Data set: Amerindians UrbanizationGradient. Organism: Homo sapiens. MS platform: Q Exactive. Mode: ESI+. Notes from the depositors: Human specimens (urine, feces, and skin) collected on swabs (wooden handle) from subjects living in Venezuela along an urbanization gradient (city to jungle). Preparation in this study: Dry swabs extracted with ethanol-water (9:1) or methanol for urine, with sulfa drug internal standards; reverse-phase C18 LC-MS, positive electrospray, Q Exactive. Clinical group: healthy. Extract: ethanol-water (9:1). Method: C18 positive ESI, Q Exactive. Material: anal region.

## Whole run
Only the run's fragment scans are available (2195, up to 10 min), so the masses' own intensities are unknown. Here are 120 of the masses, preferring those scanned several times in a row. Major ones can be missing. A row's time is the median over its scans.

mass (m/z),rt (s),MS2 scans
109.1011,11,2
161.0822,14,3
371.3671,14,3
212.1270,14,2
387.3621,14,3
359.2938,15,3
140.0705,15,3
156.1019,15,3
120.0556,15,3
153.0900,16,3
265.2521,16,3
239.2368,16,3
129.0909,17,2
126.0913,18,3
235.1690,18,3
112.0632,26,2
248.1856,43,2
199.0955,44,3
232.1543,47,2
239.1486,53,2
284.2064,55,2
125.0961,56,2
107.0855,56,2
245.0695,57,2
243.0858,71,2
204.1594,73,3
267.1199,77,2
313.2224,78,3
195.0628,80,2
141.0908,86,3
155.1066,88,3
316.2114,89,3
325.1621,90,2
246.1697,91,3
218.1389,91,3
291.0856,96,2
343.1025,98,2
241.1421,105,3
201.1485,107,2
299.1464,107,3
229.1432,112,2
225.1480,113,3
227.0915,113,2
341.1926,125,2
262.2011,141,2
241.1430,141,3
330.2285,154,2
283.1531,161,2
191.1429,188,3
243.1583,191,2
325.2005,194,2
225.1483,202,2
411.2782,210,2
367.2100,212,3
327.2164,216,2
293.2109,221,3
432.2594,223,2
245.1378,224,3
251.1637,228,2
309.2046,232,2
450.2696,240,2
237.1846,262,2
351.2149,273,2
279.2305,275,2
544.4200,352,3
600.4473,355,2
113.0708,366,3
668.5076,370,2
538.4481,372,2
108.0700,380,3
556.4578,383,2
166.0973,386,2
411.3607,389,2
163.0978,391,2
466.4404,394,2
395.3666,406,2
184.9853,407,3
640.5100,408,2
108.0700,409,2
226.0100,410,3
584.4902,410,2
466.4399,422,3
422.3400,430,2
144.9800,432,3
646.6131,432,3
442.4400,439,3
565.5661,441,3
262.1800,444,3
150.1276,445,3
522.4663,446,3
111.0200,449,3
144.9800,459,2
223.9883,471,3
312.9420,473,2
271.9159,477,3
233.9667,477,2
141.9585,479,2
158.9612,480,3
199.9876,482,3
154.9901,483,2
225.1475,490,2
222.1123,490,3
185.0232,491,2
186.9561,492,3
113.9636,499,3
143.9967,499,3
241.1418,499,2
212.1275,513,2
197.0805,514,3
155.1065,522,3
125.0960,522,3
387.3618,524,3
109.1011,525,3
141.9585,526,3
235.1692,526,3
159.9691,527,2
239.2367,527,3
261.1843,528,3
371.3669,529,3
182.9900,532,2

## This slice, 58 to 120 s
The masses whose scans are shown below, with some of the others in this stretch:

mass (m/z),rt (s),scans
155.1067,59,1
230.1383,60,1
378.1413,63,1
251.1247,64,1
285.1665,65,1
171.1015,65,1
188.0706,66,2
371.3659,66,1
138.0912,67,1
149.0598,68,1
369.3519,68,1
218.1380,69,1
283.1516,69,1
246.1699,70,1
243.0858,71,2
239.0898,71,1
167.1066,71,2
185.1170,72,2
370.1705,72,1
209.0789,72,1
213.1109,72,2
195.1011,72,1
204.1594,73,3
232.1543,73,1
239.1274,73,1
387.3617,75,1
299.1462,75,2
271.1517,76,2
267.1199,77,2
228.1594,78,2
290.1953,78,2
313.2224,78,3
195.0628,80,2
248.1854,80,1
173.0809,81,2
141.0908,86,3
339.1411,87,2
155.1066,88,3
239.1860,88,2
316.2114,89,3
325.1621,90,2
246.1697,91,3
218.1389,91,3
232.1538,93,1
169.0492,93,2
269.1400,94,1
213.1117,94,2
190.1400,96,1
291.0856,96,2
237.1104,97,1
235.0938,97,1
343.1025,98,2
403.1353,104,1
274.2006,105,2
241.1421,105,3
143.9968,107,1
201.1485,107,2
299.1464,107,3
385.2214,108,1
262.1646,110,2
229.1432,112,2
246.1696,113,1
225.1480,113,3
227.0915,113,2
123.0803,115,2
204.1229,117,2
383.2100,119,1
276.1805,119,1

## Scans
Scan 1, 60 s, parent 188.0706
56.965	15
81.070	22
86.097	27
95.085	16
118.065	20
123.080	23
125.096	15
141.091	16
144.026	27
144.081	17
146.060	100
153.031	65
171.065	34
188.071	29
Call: Best ion formula, uncertain: C11H10NO2+.

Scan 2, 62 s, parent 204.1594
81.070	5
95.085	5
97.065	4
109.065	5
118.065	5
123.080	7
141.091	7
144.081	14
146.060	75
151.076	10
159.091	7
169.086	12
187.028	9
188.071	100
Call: Best ion formula, uncertain: C10H22NO3+. This scan alone may not settle the call. Much of the strong signal is not assigned to this ion.

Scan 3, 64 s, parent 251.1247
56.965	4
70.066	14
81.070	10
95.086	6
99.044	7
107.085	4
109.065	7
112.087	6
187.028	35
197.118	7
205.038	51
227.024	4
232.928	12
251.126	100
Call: By mass alone: 107.085 C8H11+, 99.044 C5H7O2+, 95.086 C7H11+, 81.070 C6H9+, 70.066 C4H8N+.

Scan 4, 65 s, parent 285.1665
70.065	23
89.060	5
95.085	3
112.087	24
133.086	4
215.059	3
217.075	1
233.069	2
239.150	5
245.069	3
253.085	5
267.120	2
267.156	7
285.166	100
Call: Mass differences fit H2O to 267.156. By mass alone: 95.085 C7H11+, 89.060 C4H9O2+, 70.065 C4H8N+.

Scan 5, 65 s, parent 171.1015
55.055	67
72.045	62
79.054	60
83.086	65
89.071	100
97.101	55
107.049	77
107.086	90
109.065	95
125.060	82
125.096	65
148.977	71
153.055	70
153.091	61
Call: C9H15O3+; most likely C9H14O3 as [M+H]+. No structure assigned.
Annotated peaks:
55.055 C4H7+
79.054 C6H7+
83.086 C6H11+
97.101 C7H13+
107.049 C7H7O+
107.086 C8H11+
109.065 C7H9O+
125.060 C7H9O2+
153.091 C9H13O2+

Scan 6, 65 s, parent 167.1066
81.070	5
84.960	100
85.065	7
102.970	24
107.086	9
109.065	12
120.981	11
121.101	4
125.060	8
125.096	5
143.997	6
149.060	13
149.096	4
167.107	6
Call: C10H15O2+; most likely C10H14O2 as [M+H]+. No structure assigned. Much of the strong signal is not assigned to this ion.

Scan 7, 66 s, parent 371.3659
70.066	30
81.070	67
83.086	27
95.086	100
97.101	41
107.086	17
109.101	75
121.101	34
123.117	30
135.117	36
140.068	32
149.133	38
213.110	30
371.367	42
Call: By mass alone: 149.133 C11H17+, 135.117 C10H15+, 123.117 C9H15+, 109.101 C8H13+, 107.086 C8H11+, 97.101 C7H13+, 95.086 C7H11+, 83.086 C6H11+, 81.070 C6H9+, 70.066 C4H8N+.

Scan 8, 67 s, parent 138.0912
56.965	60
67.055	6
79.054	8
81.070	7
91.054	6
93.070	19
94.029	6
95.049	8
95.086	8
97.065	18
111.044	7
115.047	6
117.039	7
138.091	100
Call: C8H12NO+; most likely C8H11NO as [M+H]+. No structure assigned.
Annotated peaks:
67.055 C5H7+
79.054 C6H7+
81.070 C6H9+
91.054 C7H7+
93.070 C7H9+
94.029 C5H4NO+
95.049 C6H7O+
95.086 C7H11+
97.065 C6H9O+
138.091 C8H12NO+ precursor

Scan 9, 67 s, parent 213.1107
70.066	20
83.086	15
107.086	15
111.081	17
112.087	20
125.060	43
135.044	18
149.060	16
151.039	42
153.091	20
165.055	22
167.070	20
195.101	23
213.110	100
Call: Mass differences fit H2O to 195.101, C2H6O to 167.070. By mass alone: 125.060 C7H9O2+, 107.086 C8H11+, 83.086 C6H11+, 70.066 C4H8N+.

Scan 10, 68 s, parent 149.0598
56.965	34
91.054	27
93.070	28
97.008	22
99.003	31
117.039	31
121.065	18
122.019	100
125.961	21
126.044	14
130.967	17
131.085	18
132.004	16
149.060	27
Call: Best ion formula, uncertain: C9H9O2+. Much of the strong signal is not assigned to this ion.

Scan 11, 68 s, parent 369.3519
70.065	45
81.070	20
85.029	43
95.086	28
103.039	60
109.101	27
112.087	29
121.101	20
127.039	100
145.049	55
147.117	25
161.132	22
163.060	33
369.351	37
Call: By mass alone: 161.132 C12H17+, 147.117 C11H15+, 127.039 C6H7O3+, 109.101 C8H13+, 103.039 C4H7O3+, 95.086 C7H11+, 85.029 C4H5O2+, 81.070 C6H9+, 70.065 C4H8N+.

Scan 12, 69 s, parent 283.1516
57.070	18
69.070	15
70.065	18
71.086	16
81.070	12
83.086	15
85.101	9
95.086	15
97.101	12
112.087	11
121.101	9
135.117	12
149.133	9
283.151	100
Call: By mass alone: 97.101 C7H13+, 95.086 C7H11+, 85.101 C6H13+, 83.086 C6H11+, 81.070 C6H9+, 71.086 C5H11+, 70.065 C4H8N+, 69.070 C5H9+, 57.070 C4H9+.

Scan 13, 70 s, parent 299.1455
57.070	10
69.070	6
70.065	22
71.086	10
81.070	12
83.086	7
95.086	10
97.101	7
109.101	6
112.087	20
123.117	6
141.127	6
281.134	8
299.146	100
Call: By mass alone: 123.117 C9H15+, 109.101 C8H13+, 97.101 C7H13+, 95.086 C7H11+, 83.086 C6H11+, 81.070 C6H9+, 71.086 C5H11+, 70.065 C4H8N+, 69.070 C5H9+, 57.070 C4H9+.

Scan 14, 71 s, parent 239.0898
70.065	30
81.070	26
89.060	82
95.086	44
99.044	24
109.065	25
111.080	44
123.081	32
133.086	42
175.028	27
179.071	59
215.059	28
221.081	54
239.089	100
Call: Mass differences fit H2O to 221.081. By mass alone: 95.086 C7H11+, 89.060 C4H9O2+, 81.070 C6H9+, 70.065 C4H8N+.

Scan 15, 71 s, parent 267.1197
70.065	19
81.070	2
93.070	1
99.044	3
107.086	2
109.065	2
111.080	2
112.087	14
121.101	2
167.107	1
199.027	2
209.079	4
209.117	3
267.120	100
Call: By mass alone: 107.086 C8H11+, 93.070 C7H9+, 81.070 C6H9+, 70.065 C4H8N+.

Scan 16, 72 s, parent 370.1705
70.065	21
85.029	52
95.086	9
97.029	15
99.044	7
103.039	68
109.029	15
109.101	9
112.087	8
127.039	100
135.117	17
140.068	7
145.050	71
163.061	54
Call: Composition C14H28NO10+; not identified further. Likely class: Saccharolipids.
Annotated peaks:
85.029 C4H5O2+
95.086 C7H11+
97.029 C5H5O2+
99.044 C5H7O2+
103.039 C4H7O3+
109.029 C6H5O2+
109.101 C8H13+
127.039 C6H7O3+
135.117 C10H15+
145.050 C6H9O4+
163.061 C6H11O5+

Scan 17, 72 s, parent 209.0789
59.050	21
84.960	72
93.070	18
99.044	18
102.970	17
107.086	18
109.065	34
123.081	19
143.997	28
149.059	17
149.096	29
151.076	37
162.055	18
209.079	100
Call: By mass alone: 109.065 C7H9O+, 107.086 C8H11+, 99.044 C5H7O2+, 93.070 C7H9+, 59.050 C3H7O+.

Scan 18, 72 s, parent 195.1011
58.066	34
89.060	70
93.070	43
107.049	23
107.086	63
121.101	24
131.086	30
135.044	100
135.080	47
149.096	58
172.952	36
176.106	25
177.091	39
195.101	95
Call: Mass differences fit H2O to 177.091, CH2O2 to 149.096, CH2O2 + H2O to 131.086. By mass alone: 131.086 C10H11+, 107.086 C8H11+, 93.070 C7H9+, 89.060 C4H9O2+, 58.066 C3H8N+.

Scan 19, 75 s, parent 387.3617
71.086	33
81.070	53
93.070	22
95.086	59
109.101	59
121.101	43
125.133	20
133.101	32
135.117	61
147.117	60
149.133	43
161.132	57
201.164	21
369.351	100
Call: Mass differences fit H2O to 369.351. By mass alone: 161.132 C12H17+, 149.133 C11H17+, 147.117 C11H15+, 135.117 C10H15+, 125.133 C9H17+, 109.101 C8H13+, 95.086 C7H11+, 93.070 C7H9+, 81.070 C6H9+, 71.086 C5H11+.

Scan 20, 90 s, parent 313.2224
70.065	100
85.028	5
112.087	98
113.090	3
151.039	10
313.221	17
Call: Candidate ion formulas, none certain: C15H29N4O3+, score 0.56. If right, neutral C15H28N4O3, [M+H]+. Under C15H29N4O3+: fragments: 151.039 C8H7O3+, 112.087 C5H10N3+, 85.028 C4H5O2+, 70.065 C4H8N+.

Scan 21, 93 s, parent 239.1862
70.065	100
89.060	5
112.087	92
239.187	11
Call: Best ion formula, uncertain: C12H23N4O+. Another ion of the same compound would help confirm this.
Annotated peaks:
70.065 C4H8N+
112.087 C5H10N3+
239.187 C12H23N4O+ precursor

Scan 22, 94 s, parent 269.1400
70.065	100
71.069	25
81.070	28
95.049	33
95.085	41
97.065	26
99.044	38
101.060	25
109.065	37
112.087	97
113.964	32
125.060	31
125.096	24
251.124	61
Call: By mass alone: 125.060 C7H9O2+, 109.065 C7H9O+, 99.044 C5H7O2+, 95.085 C7H11+, 95.049 C6H7O+, 81.070 C6H9+, 70.065 C4H8N+.

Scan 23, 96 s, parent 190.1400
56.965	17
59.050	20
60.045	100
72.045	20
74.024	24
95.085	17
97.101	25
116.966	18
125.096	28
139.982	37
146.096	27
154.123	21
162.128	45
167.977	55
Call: No annotation.

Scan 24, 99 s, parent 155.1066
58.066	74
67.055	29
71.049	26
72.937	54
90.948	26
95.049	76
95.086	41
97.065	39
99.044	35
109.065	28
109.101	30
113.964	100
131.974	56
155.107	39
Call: C9H15O2+; most likely C9H14O2 as [M+H]+. No structure assigned.
Annotated peaks:
67.055 C5H7+
71.049 C4H7O+
95.049 C6H7O+
95.086 C7H11+
97.065 C6H9O+
99.044 C5H7O2+
109.065 C7H9O+
109.101 C8H13+
155.107 C9H15O2+ precursor

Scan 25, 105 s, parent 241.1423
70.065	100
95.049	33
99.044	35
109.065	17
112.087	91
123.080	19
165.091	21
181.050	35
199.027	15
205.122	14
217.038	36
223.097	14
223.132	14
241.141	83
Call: Mass differences fit H2O to 223.132, 2 H2O to 205.122. By mass alone: 70.065 C4H8N+.

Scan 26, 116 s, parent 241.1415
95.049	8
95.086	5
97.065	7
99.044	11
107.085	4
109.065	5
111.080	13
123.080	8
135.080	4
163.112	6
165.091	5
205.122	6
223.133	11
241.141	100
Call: By mass alone: 107.085 C8H11+, 95.086 C7H11+.

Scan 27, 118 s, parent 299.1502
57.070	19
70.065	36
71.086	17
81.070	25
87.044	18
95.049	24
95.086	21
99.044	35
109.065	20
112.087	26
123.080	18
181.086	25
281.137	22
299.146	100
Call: Candidate ion formulas, none certain: C16H19N4O2+, score 0.64. If right, neutral C16H18N4O2, [M+H]+. Under C16H19N4O2+: assigned product ions: 112.087 C5H10N3+, 109.065 C7H9O+, 99.044 C5H7O2+, 95.086 C7H11+, 95.049 C6H7O+, 87.044 C4H7O2+, 81.070 C6H9+, 71.086 C5H11+, 70.065 C4H8N+, 57.070 C4H9+.

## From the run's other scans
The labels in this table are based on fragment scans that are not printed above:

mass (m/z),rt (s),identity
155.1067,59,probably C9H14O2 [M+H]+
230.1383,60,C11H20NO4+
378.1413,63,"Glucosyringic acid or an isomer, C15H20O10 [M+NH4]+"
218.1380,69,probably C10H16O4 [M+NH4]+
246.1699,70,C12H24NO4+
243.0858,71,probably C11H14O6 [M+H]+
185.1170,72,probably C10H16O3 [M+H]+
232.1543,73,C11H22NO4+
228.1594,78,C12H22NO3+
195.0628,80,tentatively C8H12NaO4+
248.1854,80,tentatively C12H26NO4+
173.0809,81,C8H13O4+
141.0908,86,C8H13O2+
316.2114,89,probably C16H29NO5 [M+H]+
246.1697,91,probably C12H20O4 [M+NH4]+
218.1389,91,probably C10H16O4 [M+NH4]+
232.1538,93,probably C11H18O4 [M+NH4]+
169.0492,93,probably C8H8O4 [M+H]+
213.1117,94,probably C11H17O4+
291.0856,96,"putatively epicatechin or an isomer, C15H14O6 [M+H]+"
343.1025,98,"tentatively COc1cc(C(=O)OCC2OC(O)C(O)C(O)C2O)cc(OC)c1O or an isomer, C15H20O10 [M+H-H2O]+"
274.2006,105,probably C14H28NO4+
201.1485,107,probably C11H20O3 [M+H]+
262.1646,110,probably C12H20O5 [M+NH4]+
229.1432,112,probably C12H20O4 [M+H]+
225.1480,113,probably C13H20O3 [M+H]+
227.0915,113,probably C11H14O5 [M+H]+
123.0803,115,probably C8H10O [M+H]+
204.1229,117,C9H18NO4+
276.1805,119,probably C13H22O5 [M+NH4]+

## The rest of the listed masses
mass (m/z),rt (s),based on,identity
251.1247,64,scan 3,not assigned
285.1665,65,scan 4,not assigned
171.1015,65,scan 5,probably C9H14O3 [M+H]+
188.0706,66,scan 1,tentatively C11H10NO2+
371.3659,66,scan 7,not assigned
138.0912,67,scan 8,probably C8H11NO [M+H]+
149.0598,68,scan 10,tentatively C9H9O2+ (the spectrum may be mixed)
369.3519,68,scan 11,not assigned
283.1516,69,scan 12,not assigned
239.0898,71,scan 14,not assigned
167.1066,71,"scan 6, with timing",probably [M+H-H2O]+ of the molecule that gives 185.1170 (C10H16O3)
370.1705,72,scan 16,C14H28NO10+
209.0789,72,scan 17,not assigned
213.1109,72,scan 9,not assigned
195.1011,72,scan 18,not assigned
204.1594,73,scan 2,tentatively C10H22NO3+ (the spectrum may be mixed)
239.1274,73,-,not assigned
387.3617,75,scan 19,not assigned
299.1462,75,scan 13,not assigned
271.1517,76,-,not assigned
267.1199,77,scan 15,not assigned
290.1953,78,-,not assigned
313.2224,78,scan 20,not assigned
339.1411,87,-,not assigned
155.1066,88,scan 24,probably C9H14O2 [M+H]+
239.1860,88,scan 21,tentatively C12H23N4O+
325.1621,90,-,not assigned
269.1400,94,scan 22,not assigned
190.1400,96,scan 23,not assigned
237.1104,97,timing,probably [M+Na]+ of the molecule that gives 232.1538 (C11H18O4)
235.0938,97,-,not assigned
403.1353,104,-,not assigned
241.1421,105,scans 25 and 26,not assigned
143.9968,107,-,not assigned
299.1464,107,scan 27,not assigned
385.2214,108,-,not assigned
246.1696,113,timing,probably [M+NH4]+ of the molecule that gives 229.1432 (C12H20O4)
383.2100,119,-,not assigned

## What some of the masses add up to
- At 72 s, 2 masses probably come from one molecule, C10H16O3: 185.1170 [M+H]+ and 167.1066 [M+H-H2O]+.
- At 93 s, 2 masses probably come from one molecule, C11H18O4: 232.1538 [M+NH4]+ and 237.1104 [M+Na]+.
- At 112 s, 2 masses probably come from one molecule, C12H20O4: 229.1432 [M+H]+ and 246.1696 [M+NH4]+.